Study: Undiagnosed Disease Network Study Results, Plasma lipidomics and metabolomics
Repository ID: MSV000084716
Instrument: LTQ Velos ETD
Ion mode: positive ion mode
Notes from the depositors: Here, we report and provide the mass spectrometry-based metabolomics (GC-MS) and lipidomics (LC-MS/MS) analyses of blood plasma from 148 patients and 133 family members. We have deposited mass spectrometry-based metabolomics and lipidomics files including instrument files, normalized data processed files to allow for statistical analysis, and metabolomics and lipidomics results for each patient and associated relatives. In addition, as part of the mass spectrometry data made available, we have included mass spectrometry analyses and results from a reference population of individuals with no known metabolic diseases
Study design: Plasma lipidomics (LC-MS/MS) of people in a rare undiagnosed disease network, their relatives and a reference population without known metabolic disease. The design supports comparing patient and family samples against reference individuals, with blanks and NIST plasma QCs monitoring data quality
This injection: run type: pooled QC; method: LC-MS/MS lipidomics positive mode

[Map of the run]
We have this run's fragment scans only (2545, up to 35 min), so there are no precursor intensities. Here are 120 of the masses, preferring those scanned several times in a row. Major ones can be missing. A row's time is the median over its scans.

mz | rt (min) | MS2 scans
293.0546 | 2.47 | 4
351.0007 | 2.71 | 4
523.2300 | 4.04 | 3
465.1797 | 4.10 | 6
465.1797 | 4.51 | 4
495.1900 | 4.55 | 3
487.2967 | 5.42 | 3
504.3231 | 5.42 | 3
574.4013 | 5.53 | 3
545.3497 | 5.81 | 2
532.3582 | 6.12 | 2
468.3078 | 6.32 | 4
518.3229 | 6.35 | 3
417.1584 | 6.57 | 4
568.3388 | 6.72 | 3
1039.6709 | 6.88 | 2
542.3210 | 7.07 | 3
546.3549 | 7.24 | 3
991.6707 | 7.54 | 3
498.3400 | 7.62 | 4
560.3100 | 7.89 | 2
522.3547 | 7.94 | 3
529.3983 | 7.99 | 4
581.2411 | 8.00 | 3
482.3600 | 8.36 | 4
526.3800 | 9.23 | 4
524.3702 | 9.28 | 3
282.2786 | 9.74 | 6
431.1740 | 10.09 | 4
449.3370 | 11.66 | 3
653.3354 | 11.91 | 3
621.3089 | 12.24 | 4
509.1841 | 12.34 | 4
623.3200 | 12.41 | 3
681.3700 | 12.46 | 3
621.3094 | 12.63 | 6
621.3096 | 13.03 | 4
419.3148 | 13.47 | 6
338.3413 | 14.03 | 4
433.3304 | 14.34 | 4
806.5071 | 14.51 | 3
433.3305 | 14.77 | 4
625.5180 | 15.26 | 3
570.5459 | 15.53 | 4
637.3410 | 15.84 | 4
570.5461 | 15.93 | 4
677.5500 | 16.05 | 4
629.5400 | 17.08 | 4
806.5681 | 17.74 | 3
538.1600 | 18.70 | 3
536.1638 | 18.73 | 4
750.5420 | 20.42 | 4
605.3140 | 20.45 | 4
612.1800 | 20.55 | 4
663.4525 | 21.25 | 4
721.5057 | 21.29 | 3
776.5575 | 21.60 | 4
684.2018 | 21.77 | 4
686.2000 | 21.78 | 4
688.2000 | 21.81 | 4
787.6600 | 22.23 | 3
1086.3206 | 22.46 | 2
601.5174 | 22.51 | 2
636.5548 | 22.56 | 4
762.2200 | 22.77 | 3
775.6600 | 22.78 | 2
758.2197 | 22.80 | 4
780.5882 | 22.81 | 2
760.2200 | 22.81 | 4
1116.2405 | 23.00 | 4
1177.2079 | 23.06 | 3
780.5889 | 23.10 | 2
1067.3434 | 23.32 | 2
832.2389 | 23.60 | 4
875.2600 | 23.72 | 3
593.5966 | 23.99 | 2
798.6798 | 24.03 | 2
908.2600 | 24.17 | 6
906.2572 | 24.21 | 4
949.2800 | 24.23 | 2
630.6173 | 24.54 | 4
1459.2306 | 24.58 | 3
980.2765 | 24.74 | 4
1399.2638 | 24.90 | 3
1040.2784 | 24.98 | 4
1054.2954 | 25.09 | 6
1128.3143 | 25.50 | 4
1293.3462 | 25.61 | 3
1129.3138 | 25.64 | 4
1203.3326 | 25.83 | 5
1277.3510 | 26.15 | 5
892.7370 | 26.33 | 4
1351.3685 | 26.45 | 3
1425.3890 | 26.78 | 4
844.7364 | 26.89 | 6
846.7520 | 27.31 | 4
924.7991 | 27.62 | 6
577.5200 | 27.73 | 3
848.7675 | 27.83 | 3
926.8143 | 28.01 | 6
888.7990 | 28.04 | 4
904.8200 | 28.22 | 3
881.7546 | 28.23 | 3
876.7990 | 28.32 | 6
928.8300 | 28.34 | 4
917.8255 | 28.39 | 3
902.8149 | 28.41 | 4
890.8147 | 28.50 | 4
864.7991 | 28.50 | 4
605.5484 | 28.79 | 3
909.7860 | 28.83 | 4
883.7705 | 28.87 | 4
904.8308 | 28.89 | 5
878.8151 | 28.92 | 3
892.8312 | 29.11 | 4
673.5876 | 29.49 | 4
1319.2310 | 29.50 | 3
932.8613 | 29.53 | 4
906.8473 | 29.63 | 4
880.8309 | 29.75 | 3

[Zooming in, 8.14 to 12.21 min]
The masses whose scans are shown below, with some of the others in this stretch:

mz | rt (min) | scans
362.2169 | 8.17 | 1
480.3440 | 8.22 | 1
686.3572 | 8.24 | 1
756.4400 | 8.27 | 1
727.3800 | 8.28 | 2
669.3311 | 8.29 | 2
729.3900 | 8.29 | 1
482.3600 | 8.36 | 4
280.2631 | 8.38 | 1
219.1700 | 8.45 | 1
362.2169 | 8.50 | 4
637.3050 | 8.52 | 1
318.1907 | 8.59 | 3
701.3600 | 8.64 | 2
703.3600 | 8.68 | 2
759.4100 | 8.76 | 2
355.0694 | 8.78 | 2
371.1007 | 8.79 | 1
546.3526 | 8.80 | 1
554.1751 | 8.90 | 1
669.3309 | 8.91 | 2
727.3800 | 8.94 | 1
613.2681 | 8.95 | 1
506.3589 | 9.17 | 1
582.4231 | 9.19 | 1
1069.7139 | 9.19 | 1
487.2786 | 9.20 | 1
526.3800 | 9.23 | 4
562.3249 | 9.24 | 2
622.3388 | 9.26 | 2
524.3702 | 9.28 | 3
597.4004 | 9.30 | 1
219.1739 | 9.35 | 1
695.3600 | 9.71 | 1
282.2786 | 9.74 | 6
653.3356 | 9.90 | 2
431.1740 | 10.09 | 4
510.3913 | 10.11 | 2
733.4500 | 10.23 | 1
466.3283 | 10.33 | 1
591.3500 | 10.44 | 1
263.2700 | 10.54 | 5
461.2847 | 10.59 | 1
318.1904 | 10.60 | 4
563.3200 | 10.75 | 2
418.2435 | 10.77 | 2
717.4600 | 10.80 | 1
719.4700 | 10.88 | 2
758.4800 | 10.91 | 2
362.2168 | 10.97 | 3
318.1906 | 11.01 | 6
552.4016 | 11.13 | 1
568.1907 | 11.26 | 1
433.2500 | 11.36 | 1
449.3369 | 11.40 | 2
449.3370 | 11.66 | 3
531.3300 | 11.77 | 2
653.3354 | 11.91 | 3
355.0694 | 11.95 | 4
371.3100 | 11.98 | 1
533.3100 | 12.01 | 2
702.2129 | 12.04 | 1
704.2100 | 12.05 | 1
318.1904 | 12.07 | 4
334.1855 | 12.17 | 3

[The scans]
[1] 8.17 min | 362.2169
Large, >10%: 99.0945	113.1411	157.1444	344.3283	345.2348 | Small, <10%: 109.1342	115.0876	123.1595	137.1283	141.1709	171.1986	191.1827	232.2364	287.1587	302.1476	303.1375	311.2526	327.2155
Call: The ion is C17H32NO7+. This scan alone may not settle the call.

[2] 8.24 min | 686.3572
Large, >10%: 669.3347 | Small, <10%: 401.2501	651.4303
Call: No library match. Ranked ion formulas (unconfirmed): C43H48N3O5+ 0.64.

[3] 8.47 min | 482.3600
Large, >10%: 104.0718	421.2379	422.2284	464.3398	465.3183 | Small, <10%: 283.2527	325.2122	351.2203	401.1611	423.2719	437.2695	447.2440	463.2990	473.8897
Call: The ion is C24H53NO6P+. This scan alone may not settle the call.

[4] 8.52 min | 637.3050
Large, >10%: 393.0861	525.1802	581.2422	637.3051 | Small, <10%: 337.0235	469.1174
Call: Ion C29H49O15+; neutral C29H48O15, RDBE 6; structure open.
Annotated peaks:
- 637.3051: precursor
- 581.2422: C25H41O15+
- 525.1802: C21H33O15+
- 469.1174: C17H25O15+
- 393.0861: C11H21O15+

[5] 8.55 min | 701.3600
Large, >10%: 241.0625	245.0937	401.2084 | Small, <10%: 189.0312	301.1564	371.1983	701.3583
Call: Ion formula probably C35H59O10P2+.
Annotated peaks:
- 701.3583: precursor
- 401.2084: C20H34O6P+
- 245.0937: C11H18O4P+
- 241.0625: C11H14O4P+
- 189.0312: C7H10O4P+

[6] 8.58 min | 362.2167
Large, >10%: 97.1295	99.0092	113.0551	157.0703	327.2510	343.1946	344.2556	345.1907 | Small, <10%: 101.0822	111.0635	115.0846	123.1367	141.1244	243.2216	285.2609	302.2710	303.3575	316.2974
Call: The ion is C17H32NO7+. This scan alone may not settle the call.

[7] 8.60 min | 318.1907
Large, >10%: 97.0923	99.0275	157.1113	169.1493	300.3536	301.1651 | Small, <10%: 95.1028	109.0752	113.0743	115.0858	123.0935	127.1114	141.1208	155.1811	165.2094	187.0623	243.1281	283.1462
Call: Ion formula probably C15H28NO6+. This scan alone may not settle the call.
Annotated peaks:
- 301.1651: C15H25O6+
- 127.1114: C8H15O+

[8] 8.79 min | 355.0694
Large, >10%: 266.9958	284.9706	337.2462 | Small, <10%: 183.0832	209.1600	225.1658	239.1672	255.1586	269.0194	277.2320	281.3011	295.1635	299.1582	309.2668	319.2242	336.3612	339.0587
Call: Likely siloxane background ion. This scan alone may not settle the call.

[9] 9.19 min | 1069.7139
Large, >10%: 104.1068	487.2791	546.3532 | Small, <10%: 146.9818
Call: The ion is C52H108N2NaO14P2+. Class: Glycerophospholipids.
Annotated peaks:
- 104.1068: C5H14NO+

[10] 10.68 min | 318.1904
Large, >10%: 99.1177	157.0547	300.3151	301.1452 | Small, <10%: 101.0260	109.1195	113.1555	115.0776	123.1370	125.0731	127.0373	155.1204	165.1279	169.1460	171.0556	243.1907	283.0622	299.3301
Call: The ion is C15H28NO6+. This scan alone may not settle the call. Much of the strong signal is not assigned to this ion.

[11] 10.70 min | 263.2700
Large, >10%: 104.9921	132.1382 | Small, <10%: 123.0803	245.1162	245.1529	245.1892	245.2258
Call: Ion formula probably C14H35N2O2+.
Annotated peaks:
- 132.1382: C7H18NO+

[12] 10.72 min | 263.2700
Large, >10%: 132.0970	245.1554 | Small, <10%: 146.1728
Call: Ion formula probably C14H35N2O2+. This scan alone may not settle the call. Much of the strong signal is not assigned to this ion.

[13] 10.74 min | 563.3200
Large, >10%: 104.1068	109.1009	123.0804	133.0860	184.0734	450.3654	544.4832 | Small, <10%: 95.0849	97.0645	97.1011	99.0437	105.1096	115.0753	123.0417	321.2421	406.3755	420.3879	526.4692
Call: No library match. No formula scored well. By mass alone: 133.0860 C6H13O3+, 123.0804 C8H11O+, 115.0753 C6H11O2+, 109.1009 C8H13+, 104.1068 C5H14NO+, 97.1011 C7H13+, 95.0849 C7H11+. Possible markers: 104.1068 (choline).

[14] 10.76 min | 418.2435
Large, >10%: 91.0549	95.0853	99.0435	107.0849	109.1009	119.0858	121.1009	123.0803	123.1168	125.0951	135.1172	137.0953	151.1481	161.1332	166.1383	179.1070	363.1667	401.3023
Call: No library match. Ranked ion formulas (unconfirmed): C20H36NO8+ 0.43. By mass alone: 151.1481 C11H19+, 135.1172 C10H15+, 123.1168 C9H15+, 123.0803 C8H11O+, 121.1009 C9H13+, 119.0858 C9H11+, 109.1009 C8H13+, 107.0849 C8H11+, 95.0853 C7H11+, 91.0549 C7H7+. Possible markers: 91.0549 (benzyl or tropylium).

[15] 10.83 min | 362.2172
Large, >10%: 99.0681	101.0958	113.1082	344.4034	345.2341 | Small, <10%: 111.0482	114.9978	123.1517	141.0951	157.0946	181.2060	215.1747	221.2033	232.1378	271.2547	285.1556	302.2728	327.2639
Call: The ion is C17H32NO7+. This scan alone may not settle the call.

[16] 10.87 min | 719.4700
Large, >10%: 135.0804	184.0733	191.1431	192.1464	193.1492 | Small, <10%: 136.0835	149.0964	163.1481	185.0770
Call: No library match. No formula scored well. By mass alone: 149.0964 C10H13O+, 135.0804 C9H11O+.

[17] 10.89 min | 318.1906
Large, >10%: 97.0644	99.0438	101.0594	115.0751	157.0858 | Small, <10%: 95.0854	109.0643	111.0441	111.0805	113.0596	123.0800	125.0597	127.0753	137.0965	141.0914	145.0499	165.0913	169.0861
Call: Likely formula C15H24O6 ([M+NH4]+, ion C15H28NO6+).
Chance of each structure for C15H24O6 [M+NH4]+:
- CC=COC1C(C2COC(C)(C)O2)OC2OC(C)(C)OC21 (0.11)
- not listed (0.89)
Annotated peaks:
- 169.0861: C9H13O3+
- 157.0858: C8H13O3+
- 141.0914: C8H13O2+
- 125.0597: C7H9O2+
- 123.0800: C8H11O+
- 115.0751: C6H11O2+
- 113.0596: C6H9O2+
- 111.0441: C6H7O2+
- 109.0643: C7H9O+
- 101.0594: C5H9O2+
- 99.0438: C5H7O2+
- 97.0644: C6H9O+
- 95.0854: C7H11+

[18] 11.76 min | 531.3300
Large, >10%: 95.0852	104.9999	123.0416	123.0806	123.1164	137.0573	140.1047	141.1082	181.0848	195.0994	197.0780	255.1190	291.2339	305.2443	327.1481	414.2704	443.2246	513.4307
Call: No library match. No formula scored well. By mass alone: 123.1164 C9H15+, 123.0806 C8H11O+, 95.0852 C7H11+.

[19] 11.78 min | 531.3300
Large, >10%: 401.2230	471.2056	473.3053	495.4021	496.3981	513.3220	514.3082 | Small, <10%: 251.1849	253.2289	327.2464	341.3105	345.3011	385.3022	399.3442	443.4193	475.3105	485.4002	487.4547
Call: Ion formula probably C31H47O7+.

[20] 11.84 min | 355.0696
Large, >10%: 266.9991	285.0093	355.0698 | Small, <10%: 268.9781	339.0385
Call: Likely siloxane background ion.

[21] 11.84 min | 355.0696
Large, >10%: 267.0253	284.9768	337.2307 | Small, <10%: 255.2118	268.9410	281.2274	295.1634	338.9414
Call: Likely inorganic or metal-containing ion. This scan alone may not settle the call.

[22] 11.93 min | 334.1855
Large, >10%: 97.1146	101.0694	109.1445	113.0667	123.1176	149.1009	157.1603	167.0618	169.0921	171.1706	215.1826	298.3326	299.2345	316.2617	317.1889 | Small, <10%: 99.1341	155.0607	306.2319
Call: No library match. No formula scored well.

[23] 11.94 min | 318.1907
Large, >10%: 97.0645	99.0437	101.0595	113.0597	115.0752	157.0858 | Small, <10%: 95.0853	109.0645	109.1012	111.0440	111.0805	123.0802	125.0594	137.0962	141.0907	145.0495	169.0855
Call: Likely formula C15H24O6 ([M+NH4]+, ion C15H28NO6+).
Chance of each structure for C15H24O6 [M+NH4]+:
- CC=COC1C(C2COC(C)(C)O2)OC2OC(C)(C)OC21 (0.11)
- not listed (0.89)
Annotated peaks:
- 169.0855: C9H13O3+
- 157.0858: C8H13O3+
- 145.0495: C6H9O4+
- 141.0907: C8H13O2+
- 125.0594: C7H9O2+
- 123.0802: C8H11O+
- 115.0752: C6H11O2+
- 113.0597: C6H9O2+
- 111.0805: C7H11O+
- 111.0440: C6H7O2+
- 109.1012: C8H13+
- 109.0645: C7H9O+
- 101.0595: C5H9O2+
- 99.0437: C5H7O2+
- 97.0645: C6H9O+
- 95.0853: C7H11+

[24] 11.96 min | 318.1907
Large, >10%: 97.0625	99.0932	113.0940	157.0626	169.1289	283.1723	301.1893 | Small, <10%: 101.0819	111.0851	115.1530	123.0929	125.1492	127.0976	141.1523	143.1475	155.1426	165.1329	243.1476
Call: The ion is C15H28NO6+. This scan alone may not settle the call.

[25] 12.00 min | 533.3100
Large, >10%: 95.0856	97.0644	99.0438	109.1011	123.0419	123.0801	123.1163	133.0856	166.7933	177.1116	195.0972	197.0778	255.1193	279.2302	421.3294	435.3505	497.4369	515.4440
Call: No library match. No formula scored well. By mass alone: 123.1163 C9H15+, 109.1011 C8H13+, 95.0856 C7H11+.

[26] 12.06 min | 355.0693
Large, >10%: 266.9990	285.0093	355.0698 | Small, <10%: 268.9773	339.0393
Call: Likely siloxane background ion.

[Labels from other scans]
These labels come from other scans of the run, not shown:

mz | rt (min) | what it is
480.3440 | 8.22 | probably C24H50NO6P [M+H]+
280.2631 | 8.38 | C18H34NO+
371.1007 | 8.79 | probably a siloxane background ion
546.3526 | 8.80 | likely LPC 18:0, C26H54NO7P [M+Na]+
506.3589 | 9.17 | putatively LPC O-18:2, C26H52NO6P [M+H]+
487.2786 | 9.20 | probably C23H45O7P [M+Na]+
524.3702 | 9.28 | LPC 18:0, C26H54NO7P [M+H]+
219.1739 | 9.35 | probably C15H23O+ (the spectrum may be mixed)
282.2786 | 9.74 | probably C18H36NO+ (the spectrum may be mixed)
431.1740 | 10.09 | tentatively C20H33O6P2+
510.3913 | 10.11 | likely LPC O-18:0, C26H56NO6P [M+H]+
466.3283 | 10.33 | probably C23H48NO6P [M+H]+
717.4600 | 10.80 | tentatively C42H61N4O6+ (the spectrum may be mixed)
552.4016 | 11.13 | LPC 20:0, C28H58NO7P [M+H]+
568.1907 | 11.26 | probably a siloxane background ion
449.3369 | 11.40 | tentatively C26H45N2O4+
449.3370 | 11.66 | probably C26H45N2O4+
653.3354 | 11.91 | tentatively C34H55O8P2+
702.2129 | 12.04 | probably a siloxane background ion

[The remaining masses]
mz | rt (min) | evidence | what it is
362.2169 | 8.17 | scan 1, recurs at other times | probably C17H32NO7+ (perhaps background, or a peak's tail)
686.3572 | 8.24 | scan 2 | no label
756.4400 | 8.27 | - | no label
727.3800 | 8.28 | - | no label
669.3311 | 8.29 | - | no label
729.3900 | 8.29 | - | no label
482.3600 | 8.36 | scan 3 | probably C24H53NO6P+
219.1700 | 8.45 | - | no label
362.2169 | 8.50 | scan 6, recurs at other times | probably C17H32NO7+ (perhaps background, or a peak's tail)
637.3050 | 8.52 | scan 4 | C29H49O15+
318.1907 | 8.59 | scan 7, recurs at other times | tentatively C15H28NO6+ (perhaps background, or a peak's tail)
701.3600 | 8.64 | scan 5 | tentatively C35H59O10P2+
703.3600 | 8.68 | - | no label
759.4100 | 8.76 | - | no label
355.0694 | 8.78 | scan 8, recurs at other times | probably a siloxane background ion (perhaps background, or a peak's tail)
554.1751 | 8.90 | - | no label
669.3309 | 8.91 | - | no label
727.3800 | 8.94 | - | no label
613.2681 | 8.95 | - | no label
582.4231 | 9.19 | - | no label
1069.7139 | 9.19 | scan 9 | C52H108N2NaO14P2+
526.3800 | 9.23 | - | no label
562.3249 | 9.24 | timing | probably [M+K]+ of the molecule that gives 524.3702 (LPC 18:0)
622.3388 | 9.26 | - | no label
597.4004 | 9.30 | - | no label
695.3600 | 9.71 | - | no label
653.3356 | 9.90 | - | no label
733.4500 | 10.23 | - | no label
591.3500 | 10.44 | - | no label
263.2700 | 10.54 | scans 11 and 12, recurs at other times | tentatively C14H35N2O2+ (perhaps background, or a peak's tail)
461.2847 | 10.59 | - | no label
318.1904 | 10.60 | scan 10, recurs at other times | probably C15H28NO6+ (the spectrum may be mixed) (perhaps background, or a peak's tail)
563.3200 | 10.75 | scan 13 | no label
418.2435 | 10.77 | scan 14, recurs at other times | no label (perhaps background, or a peak's tail)
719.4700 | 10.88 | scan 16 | no label
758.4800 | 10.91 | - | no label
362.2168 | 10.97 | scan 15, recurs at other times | probably C17H32NO7+ (perhaps background, or a peak's tail)
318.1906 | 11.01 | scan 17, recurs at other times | probably C15H24O6 [M+NH4]+ (perhaps background, or a peak's tail)
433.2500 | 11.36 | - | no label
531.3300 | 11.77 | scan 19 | tentatively C31H47O7+
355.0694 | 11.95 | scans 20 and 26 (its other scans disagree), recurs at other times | probably a siloxane background ion (perhaps background, or a peak's tail)
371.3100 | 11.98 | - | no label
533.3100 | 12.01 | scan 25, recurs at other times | no label (perhaps background, or a peak's tail)
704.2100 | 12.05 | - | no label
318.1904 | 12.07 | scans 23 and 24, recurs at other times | probably C15H24O6 [M+NH4]+ (perhaps background, or a peak's tail)
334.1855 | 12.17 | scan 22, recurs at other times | no label (perhaps background, or a peak's tail)

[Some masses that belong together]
- At 9.28 min, 2 masses probably come from one molecule, LPC 18:0 (C26H54NO7P): 524.3702 [M+H]+ and 562.3249 [M+K]+.